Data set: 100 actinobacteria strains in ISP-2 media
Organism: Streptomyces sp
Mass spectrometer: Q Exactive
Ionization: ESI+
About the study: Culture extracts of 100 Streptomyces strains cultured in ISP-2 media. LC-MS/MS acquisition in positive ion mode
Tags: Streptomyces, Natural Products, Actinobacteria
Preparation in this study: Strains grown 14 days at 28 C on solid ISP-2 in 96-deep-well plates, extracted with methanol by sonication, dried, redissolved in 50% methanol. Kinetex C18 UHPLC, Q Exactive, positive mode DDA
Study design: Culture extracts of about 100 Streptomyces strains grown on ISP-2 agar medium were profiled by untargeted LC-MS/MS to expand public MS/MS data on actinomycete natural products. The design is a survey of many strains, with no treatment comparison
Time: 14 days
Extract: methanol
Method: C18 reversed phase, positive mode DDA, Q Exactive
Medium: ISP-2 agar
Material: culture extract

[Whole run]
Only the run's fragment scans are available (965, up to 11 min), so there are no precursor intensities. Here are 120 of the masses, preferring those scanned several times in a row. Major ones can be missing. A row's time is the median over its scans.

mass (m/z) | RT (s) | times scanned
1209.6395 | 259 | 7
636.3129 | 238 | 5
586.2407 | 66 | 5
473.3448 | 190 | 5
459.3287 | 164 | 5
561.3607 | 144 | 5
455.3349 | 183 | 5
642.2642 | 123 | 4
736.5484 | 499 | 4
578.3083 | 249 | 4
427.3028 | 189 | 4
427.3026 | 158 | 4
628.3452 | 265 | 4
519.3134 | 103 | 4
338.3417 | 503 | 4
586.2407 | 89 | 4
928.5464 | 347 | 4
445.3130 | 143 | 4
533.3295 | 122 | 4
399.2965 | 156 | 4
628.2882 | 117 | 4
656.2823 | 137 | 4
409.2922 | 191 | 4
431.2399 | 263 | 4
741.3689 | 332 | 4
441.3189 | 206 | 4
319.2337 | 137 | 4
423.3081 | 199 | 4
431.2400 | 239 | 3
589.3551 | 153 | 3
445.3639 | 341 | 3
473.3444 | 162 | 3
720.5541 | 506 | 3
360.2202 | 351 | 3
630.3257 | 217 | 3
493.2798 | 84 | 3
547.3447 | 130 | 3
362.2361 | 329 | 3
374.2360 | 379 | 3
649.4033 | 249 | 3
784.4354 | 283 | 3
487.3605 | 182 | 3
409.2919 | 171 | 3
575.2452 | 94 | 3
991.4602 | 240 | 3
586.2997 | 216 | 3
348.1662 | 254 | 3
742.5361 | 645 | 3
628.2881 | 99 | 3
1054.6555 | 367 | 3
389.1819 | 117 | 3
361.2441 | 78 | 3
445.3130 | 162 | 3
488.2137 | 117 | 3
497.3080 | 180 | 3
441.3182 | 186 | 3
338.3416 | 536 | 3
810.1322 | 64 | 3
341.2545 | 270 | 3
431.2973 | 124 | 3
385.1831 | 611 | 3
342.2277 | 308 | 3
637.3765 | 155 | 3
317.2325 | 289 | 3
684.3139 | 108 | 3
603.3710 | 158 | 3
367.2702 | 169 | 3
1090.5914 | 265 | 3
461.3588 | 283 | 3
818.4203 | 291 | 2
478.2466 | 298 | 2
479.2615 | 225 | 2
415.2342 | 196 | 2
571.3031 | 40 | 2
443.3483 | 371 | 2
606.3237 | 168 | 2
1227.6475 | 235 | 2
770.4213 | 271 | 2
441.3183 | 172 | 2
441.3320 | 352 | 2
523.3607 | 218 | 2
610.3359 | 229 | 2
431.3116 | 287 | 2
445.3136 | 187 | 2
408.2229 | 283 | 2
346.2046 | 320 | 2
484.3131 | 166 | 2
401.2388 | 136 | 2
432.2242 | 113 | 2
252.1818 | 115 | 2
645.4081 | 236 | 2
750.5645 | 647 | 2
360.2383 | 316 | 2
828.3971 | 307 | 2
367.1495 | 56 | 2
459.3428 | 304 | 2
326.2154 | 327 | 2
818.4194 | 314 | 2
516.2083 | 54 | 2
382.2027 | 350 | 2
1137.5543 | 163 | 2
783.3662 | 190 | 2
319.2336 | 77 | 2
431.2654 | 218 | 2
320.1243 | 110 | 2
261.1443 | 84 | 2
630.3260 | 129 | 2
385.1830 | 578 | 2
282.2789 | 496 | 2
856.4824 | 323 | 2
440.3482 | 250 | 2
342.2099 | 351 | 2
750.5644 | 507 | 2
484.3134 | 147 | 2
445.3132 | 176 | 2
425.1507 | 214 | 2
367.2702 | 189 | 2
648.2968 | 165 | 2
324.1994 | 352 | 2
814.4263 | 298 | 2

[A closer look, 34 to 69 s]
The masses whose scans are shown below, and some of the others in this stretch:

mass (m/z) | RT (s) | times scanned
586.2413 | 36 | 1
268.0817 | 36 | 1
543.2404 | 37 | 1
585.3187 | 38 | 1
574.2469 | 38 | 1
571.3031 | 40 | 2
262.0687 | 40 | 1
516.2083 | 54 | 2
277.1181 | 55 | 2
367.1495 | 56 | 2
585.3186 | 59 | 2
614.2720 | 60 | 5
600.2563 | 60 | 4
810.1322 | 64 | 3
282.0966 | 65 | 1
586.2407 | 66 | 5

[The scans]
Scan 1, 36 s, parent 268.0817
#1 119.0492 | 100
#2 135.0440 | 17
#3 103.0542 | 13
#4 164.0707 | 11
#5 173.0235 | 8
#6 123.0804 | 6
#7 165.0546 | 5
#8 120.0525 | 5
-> C12H14NO6+; most likely C12H13NO6 as [M+H]+. No structure assigned. Confidence 0.79.
Fragment ions:
- m/z 103.0542 C8H7+
- m/z 119.0492 C8H7O+
- m/z 123.0804 C8H11O+
- m/z 135.0440 C8H7O2+
- m/z 164.0707 C9H10NO2+
- m/z 165.0546 C9H9O3+

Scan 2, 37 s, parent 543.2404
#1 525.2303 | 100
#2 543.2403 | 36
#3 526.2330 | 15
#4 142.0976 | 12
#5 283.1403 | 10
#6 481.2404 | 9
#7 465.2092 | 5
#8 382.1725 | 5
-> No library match. No formula scored well. Losses from the precursor: H2O to 525.2303.

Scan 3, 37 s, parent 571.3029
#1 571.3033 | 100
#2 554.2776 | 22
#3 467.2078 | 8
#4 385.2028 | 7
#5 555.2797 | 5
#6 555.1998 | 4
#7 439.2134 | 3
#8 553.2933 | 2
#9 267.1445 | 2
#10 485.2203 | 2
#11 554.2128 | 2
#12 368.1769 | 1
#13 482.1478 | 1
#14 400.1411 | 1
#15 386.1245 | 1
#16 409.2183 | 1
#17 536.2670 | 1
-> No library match. Ranked ion formulas (unconfirmed): C31H43N2O8+ 0.46. Losses from the precursor: NH3 to 554.2776, H2O to 553.2933.

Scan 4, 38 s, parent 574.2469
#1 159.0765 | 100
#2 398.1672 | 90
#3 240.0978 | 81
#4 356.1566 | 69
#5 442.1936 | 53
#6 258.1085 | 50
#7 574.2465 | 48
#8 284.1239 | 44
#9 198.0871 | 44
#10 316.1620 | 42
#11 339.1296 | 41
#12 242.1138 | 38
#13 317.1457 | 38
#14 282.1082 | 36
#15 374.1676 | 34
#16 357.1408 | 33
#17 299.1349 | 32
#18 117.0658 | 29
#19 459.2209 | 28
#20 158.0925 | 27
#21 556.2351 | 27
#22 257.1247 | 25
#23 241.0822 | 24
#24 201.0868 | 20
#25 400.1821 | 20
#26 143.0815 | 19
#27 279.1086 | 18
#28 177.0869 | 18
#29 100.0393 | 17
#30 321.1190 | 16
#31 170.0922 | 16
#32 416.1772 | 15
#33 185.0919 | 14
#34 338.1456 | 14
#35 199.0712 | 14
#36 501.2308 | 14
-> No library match. Ranked ion formulas (unconfirmed): C22H36N7O11+ 0.11. Losses from the precursor: H2O to 556.2351. By mass alone: 170.0922 C7H12N3O2+, 159.0765 C6H11N2O3+, 143.0815 C6H11N2O2+, 117.0658 C4H9N2O2+, 100.0393 C4H6NO2+.

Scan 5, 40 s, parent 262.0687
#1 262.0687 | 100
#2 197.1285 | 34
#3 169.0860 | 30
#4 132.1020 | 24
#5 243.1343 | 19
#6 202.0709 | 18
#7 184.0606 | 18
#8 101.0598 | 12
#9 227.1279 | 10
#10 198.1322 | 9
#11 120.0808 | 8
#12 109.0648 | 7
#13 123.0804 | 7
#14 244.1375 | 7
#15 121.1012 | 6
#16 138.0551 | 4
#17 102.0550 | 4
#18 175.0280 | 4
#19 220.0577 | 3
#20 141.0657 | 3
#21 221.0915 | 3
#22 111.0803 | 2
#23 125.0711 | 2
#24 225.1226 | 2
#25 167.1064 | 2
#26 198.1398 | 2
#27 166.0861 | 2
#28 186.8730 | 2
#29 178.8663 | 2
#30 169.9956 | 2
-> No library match. No formula scored well. By mass alone: 141.0657 C6H9N2O2+, 138.0551 C7H8NO2+, 125.0711 C6H9N2O+, 120.0808 C8H10N+, 102.0550 C4H8NO2+, 101.0598 C5H9O2+.

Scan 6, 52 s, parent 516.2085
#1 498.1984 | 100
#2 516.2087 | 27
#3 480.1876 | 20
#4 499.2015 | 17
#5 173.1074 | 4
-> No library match. No formula scored well. Losses from the precursor: H2O to 498.1984, 2 H2O to 480.1876.

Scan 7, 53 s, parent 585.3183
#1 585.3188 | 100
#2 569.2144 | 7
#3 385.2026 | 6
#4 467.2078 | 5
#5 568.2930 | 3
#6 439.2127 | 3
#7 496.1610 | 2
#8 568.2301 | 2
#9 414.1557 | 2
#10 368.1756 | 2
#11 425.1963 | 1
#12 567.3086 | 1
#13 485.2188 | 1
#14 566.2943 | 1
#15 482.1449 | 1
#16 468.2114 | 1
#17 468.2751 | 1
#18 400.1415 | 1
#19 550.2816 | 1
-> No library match. No formula scored well. Losses from the precursor: NH3 to 568.2930, H2O to 567.3086.

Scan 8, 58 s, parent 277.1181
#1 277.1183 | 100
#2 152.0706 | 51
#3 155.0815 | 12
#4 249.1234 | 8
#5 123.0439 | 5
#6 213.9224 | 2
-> [M+H]+ of C14H16N2O4; probably JS-3, O=C1NC(Cc2ccc(O)c(O)c2)C(=O)N2CCCC12 or a near isomer. Confidence 0.73.
Fragment ions:
- m/z 123.0439 C7H7O2+
- m/z 152.0706 C8H10NO2+
- m/z 155.0815 C7H11N2O2+
- m/z 249.1234 C13H17N2O3+ (CO lost)
- m/z 277.1183 precursor

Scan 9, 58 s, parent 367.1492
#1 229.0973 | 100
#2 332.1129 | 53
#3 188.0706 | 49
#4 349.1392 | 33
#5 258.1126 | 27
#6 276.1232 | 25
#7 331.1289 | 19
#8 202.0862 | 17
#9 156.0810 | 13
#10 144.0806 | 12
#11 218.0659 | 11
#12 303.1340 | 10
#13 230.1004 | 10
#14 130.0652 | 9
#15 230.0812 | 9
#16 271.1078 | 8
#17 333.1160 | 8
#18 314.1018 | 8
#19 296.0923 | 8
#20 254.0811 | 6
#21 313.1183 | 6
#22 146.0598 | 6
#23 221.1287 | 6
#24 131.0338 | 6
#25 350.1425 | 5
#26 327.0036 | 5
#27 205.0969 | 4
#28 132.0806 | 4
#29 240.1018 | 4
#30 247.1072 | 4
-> [M+H]+ of C17H22N2O7; probably 1-beta-D-Glucopyranosyl-L-tryptophan, NC(Cc1cn(C2OC(CO)C(O)C(O)C2O)c2ccccc12)C(=O)O or a near isomer. Confidence 0.83.
Fragment ions:
- m/z 130.0652 C9H8N+
- m/z 131.0338 C5H7O4+
- m/z 132.0806 C9H10N+
- m/z 144.0806 C10H10N+
- m/z 146.0598 C9H8NO+
- m/z 156.0810 C11H10N+
- m/z 188.0706 C11H10NO2+
- m/z 202.0862 C12H12NO2+
- m/z 205.0969 C11H13N2O2+
- m/z 218.0659 C8H12NO6+
- m/z 221.1287 C12H17N2O2+
- m/z 229.0973 C13H13N2O2+
- m/z 230.0812 C13H12NO3+
- m/z 240.1018 C15H14NO2+
- m/z 247.1072 C13H15N2O3+
- m/z 254.0811 C15H12NO3+
- m/z 258.1126 C15H16NO3+
- m/z 271.1078 C15H15N2O3+
- m/z 276.1232 C15H18NO4+ (C2H5NO3 lost)
- m/z 296.0923 C17H14NO4+
- m/z 303.1340 C16H19N2O4+ (CH2O2 + H2O lost)
- m/z 313.1183 C17H17N2O4+ (3 H2O lost)
- m/z 314.1018 C17H16NO5+ (2 H2O + NH3 lost)
- m/z 331.1289 C17H19N2O5+ (2 H2O lost)
- m/z 332.1129 C17H18NO6+ (H2O + NH3 lost)
- m/z 349.1392 C17H21N2O6+ (H2O lost)

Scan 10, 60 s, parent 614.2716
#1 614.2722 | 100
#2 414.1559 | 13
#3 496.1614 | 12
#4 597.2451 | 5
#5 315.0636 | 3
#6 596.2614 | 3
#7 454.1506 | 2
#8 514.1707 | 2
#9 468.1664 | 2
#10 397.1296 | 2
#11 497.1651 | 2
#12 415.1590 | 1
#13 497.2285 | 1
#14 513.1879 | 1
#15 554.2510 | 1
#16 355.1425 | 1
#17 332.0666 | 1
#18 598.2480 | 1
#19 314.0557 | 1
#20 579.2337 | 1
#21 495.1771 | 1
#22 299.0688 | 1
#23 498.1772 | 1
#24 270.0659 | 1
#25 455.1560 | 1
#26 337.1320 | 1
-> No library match. Ranked ion formulas (unconfirmed): C31H40N3O10+ 0.28. Losses from the precursor: NH3 to 597.2451, H2O to 596.2614.

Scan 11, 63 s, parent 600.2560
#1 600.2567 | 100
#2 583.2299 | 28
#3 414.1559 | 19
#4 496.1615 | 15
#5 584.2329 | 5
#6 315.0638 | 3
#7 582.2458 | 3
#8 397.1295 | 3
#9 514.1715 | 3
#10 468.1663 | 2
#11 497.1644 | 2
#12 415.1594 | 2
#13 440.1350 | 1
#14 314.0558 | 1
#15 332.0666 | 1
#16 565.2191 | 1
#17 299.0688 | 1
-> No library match. Ranked ion formulas (unconfirmed): C30H38N3O10+ 0.41. Losses from the precursor: NH3 to 583.2299, H2O to 582.2458.

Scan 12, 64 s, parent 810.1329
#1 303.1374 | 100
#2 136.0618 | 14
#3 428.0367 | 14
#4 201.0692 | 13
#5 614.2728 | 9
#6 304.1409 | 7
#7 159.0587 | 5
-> Level 2: Acetyl-CoA | C23H38N7O17P3S | [M+H]+ | OC(C(=O)NCCC(=O)NCCSC(C)=O)C(C)(C)COP(=O)(O)OP(=O)(O)OCC1OC(n2cnc3c(N)ncnc32)C(O)C1OP(=O)(O)O.
Fragment ions:
- m/z 136.0618 C5H6N5+ protonated adenine
- m/z 159.0587 C6H11N2OS+

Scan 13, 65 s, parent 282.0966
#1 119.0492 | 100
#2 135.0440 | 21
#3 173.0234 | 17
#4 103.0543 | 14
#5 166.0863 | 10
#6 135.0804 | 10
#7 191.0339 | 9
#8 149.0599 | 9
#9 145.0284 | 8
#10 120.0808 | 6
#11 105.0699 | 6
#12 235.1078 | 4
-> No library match. Ranked ion formulas (unconfirmed): C13H16NO6+ 0.71. Top candidate: [M+H]+ of C13H15NO6. Assuming C13H16NO6+: assigned ions: 191.0339 C10H7O4+, 166.0863 C9H12NO2+, 149.0599 C9H9O2+, 145.0284 C9H5O2+, 135.0804 C9H11O+, 135.0440 C8H7O2+, 120.0808 C8H10N+, 119.0492 C8H7O+, 105.0699 C8H9+, 103.0543 C8H7+.

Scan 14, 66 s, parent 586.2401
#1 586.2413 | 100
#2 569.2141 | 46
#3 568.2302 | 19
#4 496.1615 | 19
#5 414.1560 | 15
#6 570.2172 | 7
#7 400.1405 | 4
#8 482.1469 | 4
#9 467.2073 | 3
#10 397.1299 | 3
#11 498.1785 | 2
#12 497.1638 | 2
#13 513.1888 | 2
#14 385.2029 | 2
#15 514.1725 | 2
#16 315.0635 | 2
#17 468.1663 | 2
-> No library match. Ranked ion formulas (unconfirmed): C29H36N3O10+ 0.57. Top candidate: [M+H]+ of C29H35N3O10. Assuming C29H36N3O10+: peaks explained: 569.2141 C29H33N2O10+, 568.2302 C29H34N3O9+, 514.1725 C26H28NO10+, 513.1888 C26H29N2O9+, 496.1615 C26H26NO9+, 468.1663 C25H26NO8+, 467.2073 C27H31O7+, 414.1560 C22H24NO7+, 400.1405 C21H22NO7+, 397.1299 C22H21O7+, 385.2029 C23H29O5+. Losses from the precursor: NH3 to 569.2141, H2O to 568.2302.

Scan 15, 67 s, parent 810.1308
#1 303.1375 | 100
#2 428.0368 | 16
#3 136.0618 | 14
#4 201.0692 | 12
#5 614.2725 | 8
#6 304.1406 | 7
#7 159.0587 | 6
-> Acetyl-CoA, C23H38N7O17P3S, [M+H]+, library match (level 2). SMILES CC(=O)SCCNC(=O)CCNC(=O)C(O)C(C)(C)COP(=O)(O)OP(=O)(O)OCC1OC(n2cnc3c(N)ncnc32)C(O)C1OP(=O)(O)O.
Fragment ions:
- m/z 136.0618 C5H6N5+ protonated adenine
- m/z 159.0587 C6H11N2OS+

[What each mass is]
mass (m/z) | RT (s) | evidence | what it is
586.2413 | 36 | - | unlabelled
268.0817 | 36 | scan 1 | probably C12H13NO6 [M+H]+
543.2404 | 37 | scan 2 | unlabelled
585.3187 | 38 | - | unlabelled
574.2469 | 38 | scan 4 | unlabelled
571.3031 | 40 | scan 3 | unlabelled
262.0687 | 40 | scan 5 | unlabelled
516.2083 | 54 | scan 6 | unlabelled
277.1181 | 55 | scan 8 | likely JS-3 or an isomer, C14H16N2O4 [M+H]+
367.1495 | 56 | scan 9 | likely 1-beta-D-Glucopyranosyl-L-tryptophan or an isomer, C17H22N2O7 [M+H]+
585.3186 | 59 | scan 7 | unlabelled
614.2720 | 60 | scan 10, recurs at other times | unlabelled (perhaps background, or a peak's tail)
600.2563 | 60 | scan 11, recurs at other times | unlabelled (perhaps background, or a peak's tail)
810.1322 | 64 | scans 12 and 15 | putatively Acetyl-CoA, C23H38N7O17P3S [M+H]+
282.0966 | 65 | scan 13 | unlabelled
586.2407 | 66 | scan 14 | unlabelled